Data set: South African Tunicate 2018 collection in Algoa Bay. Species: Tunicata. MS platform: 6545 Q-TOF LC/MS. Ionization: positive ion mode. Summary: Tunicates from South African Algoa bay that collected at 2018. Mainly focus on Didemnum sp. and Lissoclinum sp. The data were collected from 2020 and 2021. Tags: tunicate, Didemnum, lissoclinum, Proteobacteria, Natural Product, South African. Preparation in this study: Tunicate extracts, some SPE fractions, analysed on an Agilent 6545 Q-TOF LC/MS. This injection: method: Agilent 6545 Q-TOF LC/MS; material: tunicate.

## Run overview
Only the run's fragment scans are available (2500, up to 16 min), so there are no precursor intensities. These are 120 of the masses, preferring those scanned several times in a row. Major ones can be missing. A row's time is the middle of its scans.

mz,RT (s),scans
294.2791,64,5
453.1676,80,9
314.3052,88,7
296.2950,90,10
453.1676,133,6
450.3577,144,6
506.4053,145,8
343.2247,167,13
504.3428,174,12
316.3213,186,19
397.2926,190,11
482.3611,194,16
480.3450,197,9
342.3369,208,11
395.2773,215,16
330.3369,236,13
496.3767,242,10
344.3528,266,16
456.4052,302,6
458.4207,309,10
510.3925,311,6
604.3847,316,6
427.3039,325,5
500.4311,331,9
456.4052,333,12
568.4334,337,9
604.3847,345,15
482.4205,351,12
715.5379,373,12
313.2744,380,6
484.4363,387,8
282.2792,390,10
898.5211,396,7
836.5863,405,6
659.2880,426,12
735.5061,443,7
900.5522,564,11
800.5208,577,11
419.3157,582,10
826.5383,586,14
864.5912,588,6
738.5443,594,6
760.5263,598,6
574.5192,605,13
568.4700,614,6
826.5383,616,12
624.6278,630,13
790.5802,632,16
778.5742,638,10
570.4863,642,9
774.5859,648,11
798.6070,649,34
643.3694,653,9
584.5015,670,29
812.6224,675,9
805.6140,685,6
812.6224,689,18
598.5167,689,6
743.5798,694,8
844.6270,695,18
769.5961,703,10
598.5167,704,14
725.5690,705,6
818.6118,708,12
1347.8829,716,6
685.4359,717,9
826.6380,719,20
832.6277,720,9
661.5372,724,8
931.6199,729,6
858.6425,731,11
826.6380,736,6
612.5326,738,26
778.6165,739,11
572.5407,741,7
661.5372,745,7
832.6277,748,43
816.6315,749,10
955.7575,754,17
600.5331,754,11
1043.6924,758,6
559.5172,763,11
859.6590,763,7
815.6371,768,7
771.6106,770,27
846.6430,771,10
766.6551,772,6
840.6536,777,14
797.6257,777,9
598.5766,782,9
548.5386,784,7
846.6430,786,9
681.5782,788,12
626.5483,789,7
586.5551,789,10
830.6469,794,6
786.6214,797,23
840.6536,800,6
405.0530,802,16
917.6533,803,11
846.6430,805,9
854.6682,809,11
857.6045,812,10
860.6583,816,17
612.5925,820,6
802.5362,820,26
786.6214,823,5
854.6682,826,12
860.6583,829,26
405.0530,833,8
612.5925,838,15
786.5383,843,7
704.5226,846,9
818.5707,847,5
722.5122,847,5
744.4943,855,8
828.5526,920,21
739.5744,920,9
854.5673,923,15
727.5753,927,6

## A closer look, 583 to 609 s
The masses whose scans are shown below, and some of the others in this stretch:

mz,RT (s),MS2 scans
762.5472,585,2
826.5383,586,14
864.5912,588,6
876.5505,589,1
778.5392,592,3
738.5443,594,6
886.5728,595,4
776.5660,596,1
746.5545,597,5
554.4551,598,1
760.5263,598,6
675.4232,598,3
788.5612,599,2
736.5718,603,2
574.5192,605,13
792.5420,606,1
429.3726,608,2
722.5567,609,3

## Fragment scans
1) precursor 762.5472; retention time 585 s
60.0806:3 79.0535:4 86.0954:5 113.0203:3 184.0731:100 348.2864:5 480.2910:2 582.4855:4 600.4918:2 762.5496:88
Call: Lipid: PC O-36:7 (C44H76NO7P, [M+H]+). Sum composition; the individual chains are not resolved.
Annotated peaks: m/z 79.0535 C6H7+; m/z 762.5496 precursor

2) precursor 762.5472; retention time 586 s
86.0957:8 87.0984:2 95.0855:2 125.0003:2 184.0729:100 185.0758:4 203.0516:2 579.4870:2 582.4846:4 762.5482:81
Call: Level 3: PC O-36:7 | C44H76NO7P | [M+H]+. Only the total of carbons and double bonds is known.
Annotated peaks: m/z 86.0957 C5H12N+; m/z 762.5482 precursor

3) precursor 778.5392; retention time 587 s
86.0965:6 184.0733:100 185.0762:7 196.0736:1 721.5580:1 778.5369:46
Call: Fragments are those of a phosphatidylcholine. Mass fits PC 36:6, C44H76NO8P, as [M+H]+. Only the total of carbons and double bonds is known.
Annotated peaks: m/z 86.0965 C5H12N+; m/z 778.5369 precursor

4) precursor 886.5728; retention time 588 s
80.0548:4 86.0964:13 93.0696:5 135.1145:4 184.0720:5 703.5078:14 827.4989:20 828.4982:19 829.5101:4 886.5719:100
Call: Neutral losses: C3H9N to 827.4989. Low-mass fragments fit 93.0696 C7H9+, 86.0964 C5H12N+. No formula scored well. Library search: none.

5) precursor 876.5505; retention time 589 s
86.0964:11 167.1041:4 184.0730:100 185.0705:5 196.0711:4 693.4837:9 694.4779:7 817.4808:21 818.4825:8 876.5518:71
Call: Ion formula C50H80NNaO8P+; adduct and structure open.
Annotated peaks: m/z 86.0964 C5H12N+; m/z 817.4808 C47H71NaO8P+ loss of C3H9N; m/z 876.5518 precursor

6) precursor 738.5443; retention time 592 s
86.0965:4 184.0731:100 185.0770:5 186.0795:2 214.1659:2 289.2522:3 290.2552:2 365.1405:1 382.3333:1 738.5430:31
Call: Lipid: PC O-34:5 (C42H76NO7P, [M+H]+).

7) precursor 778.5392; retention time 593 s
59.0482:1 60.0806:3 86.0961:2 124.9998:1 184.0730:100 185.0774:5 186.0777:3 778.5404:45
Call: Lipid: PC 36:6 (C44H76NO8P, [M+H]+). Only the total of carbons and double bonds is known.

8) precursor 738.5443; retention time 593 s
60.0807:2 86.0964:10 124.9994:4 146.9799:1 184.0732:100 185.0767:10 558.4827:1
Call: Lipid: PC O-34:5 (C42H76NO7P, [M+H]+).
Annotated peaks: m/z 86.0964 C5H12N+; m/z 124.9994 C2H6O4P+

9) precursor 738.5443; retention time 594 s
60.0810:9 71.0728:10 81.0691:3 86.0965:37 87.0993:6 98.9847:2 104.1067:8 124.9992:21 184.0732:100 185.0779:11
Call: ether phosphatidylcholine; PC O-34:5; C42H76NO7P; [M+H]+.
Annotated peaks: m/z 60.0810 C3H10N+; m/z 86.0965 C5H12N+; m/z 104.1067 C5H14NO+; m/z 124.9992 C2H6O4P+

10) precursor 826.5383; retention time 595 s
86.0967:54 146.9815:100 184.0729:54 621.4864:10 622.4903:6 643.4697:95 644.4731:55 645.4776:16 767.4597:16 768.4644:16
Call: Ion C46H78NNaO8P+, likely [M+Na]+ of C46H78NO8P; structure open. Likely class: Glycerophospholipids. This scan alone may not settle the call.
Annotated peaks: m/z 86.0967 C5H12N+; m/z 146.9815 C2H5NaO4P+; m/z 622.4903 C35H70NNaO4P+; m/z 767.4597 C43H69NaO8P+ loss of C3H9N

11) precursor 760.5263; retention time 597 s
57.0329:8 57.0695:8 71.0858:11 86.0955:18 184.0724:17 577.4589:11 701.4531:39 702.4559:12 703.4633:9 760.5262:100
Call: Appears at about the same time as scan 6, and together they fit one molecule, C42H76NO7P, as [M+H]+ there and [M+Na]+ here. Probably PC O-34:5, C42H76NO7P, as [M+Na]+.
Annotated peaks: m/z 57.0329 C3H5O+; m/z 57.0695 C4H9+; m/z 71.0858 C5H11+; m/z 86.0955 C5H12N+; m/z 701.4531 C39H67NaO7P+ loss of C3H9N; m/z 703.4633 C39H69NaO7P+ loss of C3H7N; m/z 760.5262 precursor

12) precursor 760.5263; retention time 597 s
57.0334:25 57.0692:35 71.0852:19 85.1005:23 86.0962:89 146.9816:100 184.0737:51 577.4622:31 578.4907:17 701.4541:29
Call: Comes out with scan 6, and the two masses fit one molecule, C42H76NO7P, as [M+H]+ there and [M+Na]+ here. That would make the ion C42H76NNaO7P+.
Annotated peaks: m/z 57.0334 C3H5O+; m/z 57.0692 C4H9+; m/z 71.0852 C5H11+; m/z 85.1005 C6H13+; m/z 86.0962 C5H12N+; m/z 146.9816 C2H5NaO4P+; m/z 577.4622 C39H61O3+; m/z 701.4541 C39H67NaO7P+ loss of C3H9N

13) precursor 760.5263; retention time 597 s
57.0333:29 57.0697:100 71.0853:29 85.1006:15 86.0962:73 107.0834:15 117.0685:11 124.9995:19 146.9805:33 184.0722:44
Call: Comes out with scan 6, and together they fit one molecule, C42H76NO7P, as [M+H]+ there and [M+Na]+ here. That would make the ion C42H76NNaO7P+.
Annotated peaks: m/z 57.0333 C3H5O+; m/z 57.0697 C4H9+; m/z 71.0853 C5H11+; m/z 85.1006 C6H13+; m/z 86.0962 C5H12N+

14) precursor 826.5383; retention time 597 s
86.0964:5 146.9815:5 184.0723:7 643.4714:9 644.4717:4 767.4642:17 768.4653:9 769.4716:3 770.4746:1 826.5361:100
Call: Ion C46H78NNaO8P+, likely [M+Na]+ of C46H78NO8P; structure open.
Annotated peaks: m/z 86.0964 C5H12N+; m/z 146.9815 C2H5NaO4P+; m/z 767.4642 C43H69NaO8P+ loss of C3H9N; m/z 768.4653 C43H70NaO8P+•; m/z 826.5361 precursor

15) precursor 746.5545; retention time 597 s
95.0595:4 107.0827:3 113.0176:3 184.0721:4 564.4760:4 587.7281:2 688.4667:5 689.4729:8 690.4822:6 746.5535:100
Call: Low-mass fragments fit 95.0595 C5H7N2+. No formula scored well. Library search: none.

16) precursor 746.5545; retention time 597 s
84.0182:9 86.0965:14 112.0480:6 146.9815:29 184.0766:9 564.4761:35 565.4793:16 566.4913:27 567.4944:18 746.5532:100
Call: Probably HexCer 36:3;O2, C42H77NO8, as [M+Na]+. This scan alone may not settle the call.
Annotated peaks: m/z 86.0965 C5H12N+; m/z 564.4761 C36H63NNaO2+; m/z 566.4913 C36H65NNaO2+; m/z 567.4944 C33H68NaO5+; m/z 746.5532 precursor

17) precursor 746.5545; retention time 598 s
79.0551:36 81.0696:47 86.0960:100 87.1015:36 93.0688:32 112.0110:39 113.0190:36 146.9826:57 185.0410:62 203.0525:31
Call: Probably HexCer 36:3;O2, C42H77NO8, as [M+Na]+. This scan alone may not settle the call.
Annotated peaks: m/z 79.0551 C6H7+; m/z 81.0696 C6H9+; m/z 86.0960 C5H12N+; m/z 185.0410 C6H10NaO5+; m/z 203.0525 C6H12NaO6+

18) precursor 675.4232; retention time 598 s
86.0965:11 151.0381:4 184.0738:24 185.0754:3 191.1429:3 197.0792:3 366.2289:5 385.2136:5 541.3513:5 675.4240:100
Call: Low-mass fragments fit 86.0965 C5H12N+. No formula scored well. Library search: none.

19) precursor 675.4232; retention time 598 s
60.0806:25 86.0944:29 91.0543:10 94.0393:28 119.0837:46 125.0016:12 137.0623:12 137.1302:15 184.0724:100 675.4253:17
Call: Low-mass fragments fit 94.0393 C4H4N3+, 91.0543 C7H7+, 60.0806 C3H10N+. No formula scored well. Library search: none.

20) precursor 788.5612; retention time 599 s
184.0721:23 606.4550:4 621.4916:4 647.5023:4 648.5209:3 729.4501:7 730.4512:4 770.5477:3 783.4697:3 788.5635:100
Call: Probably PC O-38:8, C46H78NO7P, as [M+H]+. This scan alone may not settle the call.
Annotated peaks: m/z 621.4916 C44H63NO+•; m/z 770.5477 C46H77NO6P+ loss of H2O; m/z 788.5635 precursor

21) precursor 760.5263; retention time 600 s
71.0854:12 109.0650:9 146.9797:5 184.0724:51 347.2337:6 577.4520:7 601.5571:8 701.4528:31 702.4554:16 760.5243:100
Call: Appears at about the same time as scan 6, and together they fit one molecule, C42H76NO7P, as [M+H]+ there and [M+Na]+ here. So this ion is probably C42H76NNaO7P+.
Annotated peaks: m/z 71.0854 C5H11+; m/z 109.0650 C7H9O+; m/z 601.5571 C40H73O3+; m/z 701.4528 C39H67NaO7P+ loss of C3H9N; m/z 702.4554 C39H68NaO7P+•; m/z 760.5243 precursor

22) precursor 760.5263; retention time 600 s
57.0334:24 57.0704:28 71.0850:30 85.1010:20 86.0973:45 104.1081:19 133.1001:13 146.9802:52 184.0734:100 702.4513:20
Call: Elutes with scan 6, and together they fit one molecule, C42H76NO7P, as [M+H]+ there and [M+Na]+ here. The ion is then C42H76NNaO7P+.
Annotated peaks: m/z 57.0334 C3H5O+; m/z 57.0704 C4H9+; m/z 71.0850 C5H11+; m/z 85.1010 C6H13+; m/z 86.0973 C5H12N+; m/z 133.1001 C10H13+

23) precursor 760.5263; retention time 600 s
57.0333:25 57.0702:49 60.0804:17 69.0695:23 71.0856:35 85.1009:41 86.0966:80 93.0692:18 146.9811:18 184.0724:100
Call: Elutes with scan 6, and the two masses fit one molecule, C42H76NO7P, as [M+H]+ there and [M+Na]+ here. That would make the ion C42H76NNaO7P+.
Annotated peaks: m/z 57.0333 C3H5O+; m/z 57.0702 C4H9+; m/z 60.0804 C3H10N+; m/z 69.0695 C5H9+; m/z 71.0856 C5H11+; m/z 85.1009 C6H13+; m/z 86.0966 C5H12N+; m/z 93.0692 C7H9+; m/z 146.9811 C2H5NaO4P+

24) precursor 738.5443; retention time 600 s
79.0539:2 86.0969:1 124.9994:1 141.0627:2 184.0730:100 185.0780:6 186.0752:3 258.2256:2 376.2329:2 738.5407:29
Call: [M+H]+ of PC O-34:5, C42H76NO7P (rule-based lipid annotation).

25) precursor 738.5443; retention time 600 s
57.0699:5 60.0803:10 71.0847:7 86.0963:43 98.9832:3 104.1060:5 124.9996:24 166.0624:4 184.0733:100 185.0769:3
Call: Level 3: PC O-34:5 | C42H76NO7P | [M+H]+.
Annotated peaks: m/z 57.0699 C4H9+; m/z 60.0803 C3H10N+; m/z 71.0847 C5H11+; m/z 86.0963 C5H12N+; m/z 104.1060 C5H14NO+; m/z 124.9996 C2H6O4P+; m/z 166.0624 C5H13NO3P+

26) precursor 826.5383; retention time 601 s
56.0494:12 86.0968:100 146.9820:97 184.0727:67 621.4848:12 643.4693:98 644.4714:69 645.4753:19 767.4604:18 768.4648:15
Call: Ion C46H78NNaO8P+, likely [M+Na]+ of C46H78NO8P; structure open.
Annotated peaks: m/z 56.0494 C3H6N+; m/z 86.0968 C5H12N+; m/z 146.9820 C2H5NaO4P+; m/z 767.4604 C43H69NaO8P+ loss of C3H9N

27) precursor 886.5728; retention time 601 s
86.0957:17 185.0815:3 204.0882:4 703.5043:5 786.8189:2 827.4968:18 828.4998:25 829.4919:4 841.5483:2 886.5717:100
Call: Neutral losses: C3H9N to 827.4968. Low-mass fragments fit 86.0957 C5H12N+. Often a marker: 86.0957 (leucine or isoleucine immonium); isomers are possible. No formula scored well. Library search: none.

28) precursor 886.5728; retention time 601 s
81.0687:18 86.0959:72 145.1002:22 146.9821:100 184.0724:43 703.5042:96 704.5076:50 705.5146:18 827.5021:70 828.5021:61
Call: Neutral losses: C3H9N to 827.5021. Low-mass fragments fit 145.1002 C11H13+, 86.0959 C5H12N+. No formula scored well. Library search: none.

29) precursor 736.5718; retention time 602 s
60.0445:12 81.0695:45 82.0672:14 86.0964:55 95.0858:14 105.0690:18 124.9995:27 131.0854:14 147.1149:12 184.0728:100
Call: Low-mass fragments fit 131.0854 C10H11+, 105.0690 C8H9+, 95.0858 C7H11+, 86.0964 C5H12N+, 81.0695 C6H9+, 60.0445 C2H6NO+. No formula scored well. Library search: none.

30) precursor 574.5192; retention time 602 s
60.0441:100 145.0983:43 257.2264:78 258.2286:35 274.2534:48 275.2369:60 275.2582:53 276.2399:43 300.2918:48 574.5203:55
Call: Best ion formula, uncertain: C37H68NO3+.
Annotated peaks: m/z 60.0441 C2H6NO+; m/z 257.2264 C19H29+; m/z 274.2534 C19H32N+; m/z 275.2369 C19H31O+; m/z 275.2582 C16H35O3+; m/z 574.5203 precursor

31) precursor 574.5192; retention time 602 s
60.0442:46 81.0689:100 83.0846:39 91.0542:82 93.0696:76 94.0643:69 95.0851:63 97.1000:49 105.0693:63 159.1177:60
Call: Ion formula C37H68NO3+; adduct and structure open. This scan alone may not settle the call.
Annotated peaks: m/z 60.0442 C2H6NO+; m/z 81.0689 C6H9+; m/z 83.0846 C6H11+; m/z 91.0542 C7H7+; m/z 93.0696 C7H9+; m/z 94.0643 C6H8N+; m/z 95.0851 C7H11+; m/z 105.0693 C8H9+; m/z 159.1177 C12H15+

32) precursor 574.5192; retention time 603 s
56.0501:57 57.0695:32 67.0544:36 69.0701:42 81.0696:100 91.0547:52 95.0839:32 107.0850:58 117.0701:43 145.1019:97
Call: Ion formula C37H68NO3+; adduct and structure open. This scan alone may not settle the call.
Annotated peaks: m/z 56.0501 C3H6N+; m/z 57.0695 C4H9+; m/z 67.0544 C5H7+; m/z 69.0701 C5H9+; m/z 81.0696 C6H9+; m/z 91.0547 C7H7+; m/z 107.0850 C8H11+; m/z 117.0701 C9H9+; m/z 145.1019 C11H13+

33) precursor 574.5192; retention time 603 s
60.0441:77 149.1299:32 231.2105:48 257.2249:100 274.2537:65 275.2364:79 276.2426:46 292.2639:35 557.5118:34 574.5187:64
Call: Best ion formula, uncertain: C37H68NO3+.
Annotated peaks: m/z 60.0441 C2H6NO+; m/z 231.2105 C17H27+; m/z 257.2249 C19H29+; m/z 274.2537 C19H32N+; m/z 275.2364 C19H31O+; m/z 292.2639 C19H34NO+; m/z 574.5187 precursor

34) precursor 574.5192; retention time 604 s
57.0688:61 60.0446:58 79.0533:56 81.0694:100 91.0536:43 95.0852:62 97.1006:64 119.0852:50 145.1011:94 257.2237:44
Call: Ion formula C37H68NO3+; adduct and structure open. This scan alone may not settle the call.
Annotated peaks: m/z 60.0446 C2H6NO+; m/z 79.0533 C6H7+; m/z 81.0694 C6H9+; m/z 91.0536 C7H7+; m/z 95.0852 C7H11+; m/z 97.1006 C7H13+; m/z 119.0852 C9H11+; m/z 145.1011 C11H13+

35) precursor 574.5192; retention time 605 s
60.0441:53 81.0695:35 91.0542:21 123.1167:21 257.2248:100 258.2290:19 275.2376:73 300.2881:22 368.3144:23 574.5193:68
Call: Ion formula C37H68NO3+; adduct and structure open.
Annotated peaks: m/z 60.0441 C2H6NO+; m/z 81.0695 C6H9+; m/z 91.0542 C7H7+; m/z 123.1167 C9H15+; m/z 257.2248 C19H29+; m/z 275.2376 C19H31O+; m/z 300.2881 C18H38NO2+; m/z 368.3144 C22H42NO3+; m/z 574.5193 precursor

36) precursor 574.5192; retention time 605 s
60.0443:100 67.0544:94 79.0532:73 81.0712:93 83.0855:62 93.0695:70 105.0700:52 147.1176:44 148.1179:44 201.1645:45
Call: Best ion formula, uncertain: C37H68NO3+.
Annotated peaks: m/z 60.0443 C2H6NO+; m/z 67.0544 C5H7+; m/z 83.0855 C6H11+; m/z 93.0695 C7H9+; m/z 105.0700 C8H9+; m/z 147.1176 C11H15+; m/z 201.1645 C15H21+

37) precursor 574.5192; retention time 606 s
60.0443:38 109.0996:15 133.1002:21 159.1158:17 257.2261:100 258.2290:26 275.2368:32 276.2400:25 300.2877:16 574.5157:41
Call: Ion formula C37H68NO3+; adduct and structure open.
Annotated peaks: m/z 133.1002 C10H13+; m/z 159.1158 C12H15+; m/z 257.2261 C19H29+; m/z 275.2368 C19H31O+; m/z 574.5157 precursor

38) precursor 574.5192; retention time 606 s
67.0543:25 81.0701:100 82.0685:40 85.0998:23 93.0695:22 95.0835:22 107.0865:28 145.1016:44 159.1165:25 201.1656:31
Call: Ion formula C37H68NO3+; adduct and structure open. This scan alone may not settle the call.
Annotated peaks: m/z 67.0543 C5H7+; m/z 81.0701 C6H9+; m/z 93.0695 C7H9+; m/z 145.1016 C11H13+; m/z 159.1165 C12H15+

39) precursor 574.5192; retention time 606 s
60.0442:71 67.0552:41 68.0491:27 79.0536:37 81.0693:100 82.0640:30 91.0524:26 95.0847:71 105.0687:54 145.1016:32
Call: Ion formula C37H68NO3+; adduct and structure open. This scan alone may not settle the call.
Annotated peaks: m/z 79.0536 C6H7+; m/z 81.0693 C6H9+; m/z 95.0847 C7H11+; m/z 145.1016 C11H13+

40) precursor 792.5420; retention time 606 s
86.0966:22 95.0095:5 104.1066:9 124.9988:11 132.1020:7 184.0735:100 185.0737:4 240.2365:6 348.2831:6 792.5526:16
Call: Low-mass fragments fit 132.1020 C6H14NO2+, 104.1066 C5H14NO+, 86.0966 C5H12N+. No formula scored well. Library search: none.

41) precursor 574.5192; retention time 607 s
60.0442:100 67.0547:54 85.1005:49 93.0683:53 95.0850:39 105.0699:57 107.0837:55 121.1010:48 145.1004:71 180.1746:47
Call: Ion formula C37H68NO3+; adduct and structure open. This scan alone may not settle the call.
Annotated peaks: m/z 67.0547 C5H7+; m/z 85.1005 C6H13+; m/z 95.0850 C7H11+; m/z 105.0699 C8H9+; m/z 121.1010 C9H13+; m/z 145.1004 C11H13+; m/z 180.1746 C12H22N+

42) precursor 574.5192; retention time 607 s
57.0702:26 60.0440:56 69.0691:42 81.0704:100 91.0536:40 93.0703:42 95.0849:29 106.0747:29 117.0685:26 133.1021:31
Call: Ion formula C37H68NO3+; adduct and structure open. This scan alone may not settle the call.
Annotated peaks: m/z 57.0702 C4H9+; m/z 69.0691 C5H9+; m/z 81.0704 C6H9+; m/z 91.0536 C7H7+; m/z 93.0703 C7H9+; m/z 95.0849 C7H11+; m/z 133.1021 C10H13+

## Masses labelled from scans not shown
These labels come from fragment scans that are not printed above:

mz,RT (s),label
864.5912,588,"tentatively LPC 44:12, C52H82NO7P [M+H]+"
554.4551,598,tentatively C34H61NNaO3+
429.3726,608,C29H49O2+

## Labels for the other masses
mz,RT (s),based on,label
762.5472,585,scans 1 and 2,"PC O-36:7, C44H76NO7P [M+H]+"
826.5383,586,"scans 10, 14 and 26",probably C46H78NO8P [M+Na]+
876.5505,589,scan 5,C50H80NNaO8P+
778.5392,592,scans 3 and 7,"PC 36:6, C44H76NO8P [M+H]+"
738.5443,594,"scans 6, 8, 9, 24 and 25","PC O-34:5, C42H76NO7P [M+H]+"
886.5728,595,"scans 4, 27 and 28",no label
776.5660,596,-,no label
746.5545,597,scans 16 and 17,"likely HexCer 36:3;O2, C42H77NO8 [M+Na]+"
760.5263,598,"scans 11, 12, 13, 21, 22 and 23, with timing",probably [M+Na]+ of the molecule that gives 738.5443 (PC O-34:5)
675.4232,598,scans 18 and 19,no label
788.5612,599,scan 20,"likely PC O-38:8, C46H78NO7P [M+H]+"
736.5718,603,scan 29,no label
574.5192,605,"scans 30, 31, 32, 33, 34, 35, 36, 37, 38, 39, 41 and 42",tentatively C37H68NO3+
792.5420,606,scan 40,no label
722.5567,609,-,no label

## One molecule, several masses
- At 594 s, 2 masses probably come from one molecule, PC O-34:5 (C42H76NO7P): 738.5443 [M+H]+ and 760.5263 [M+Na]+.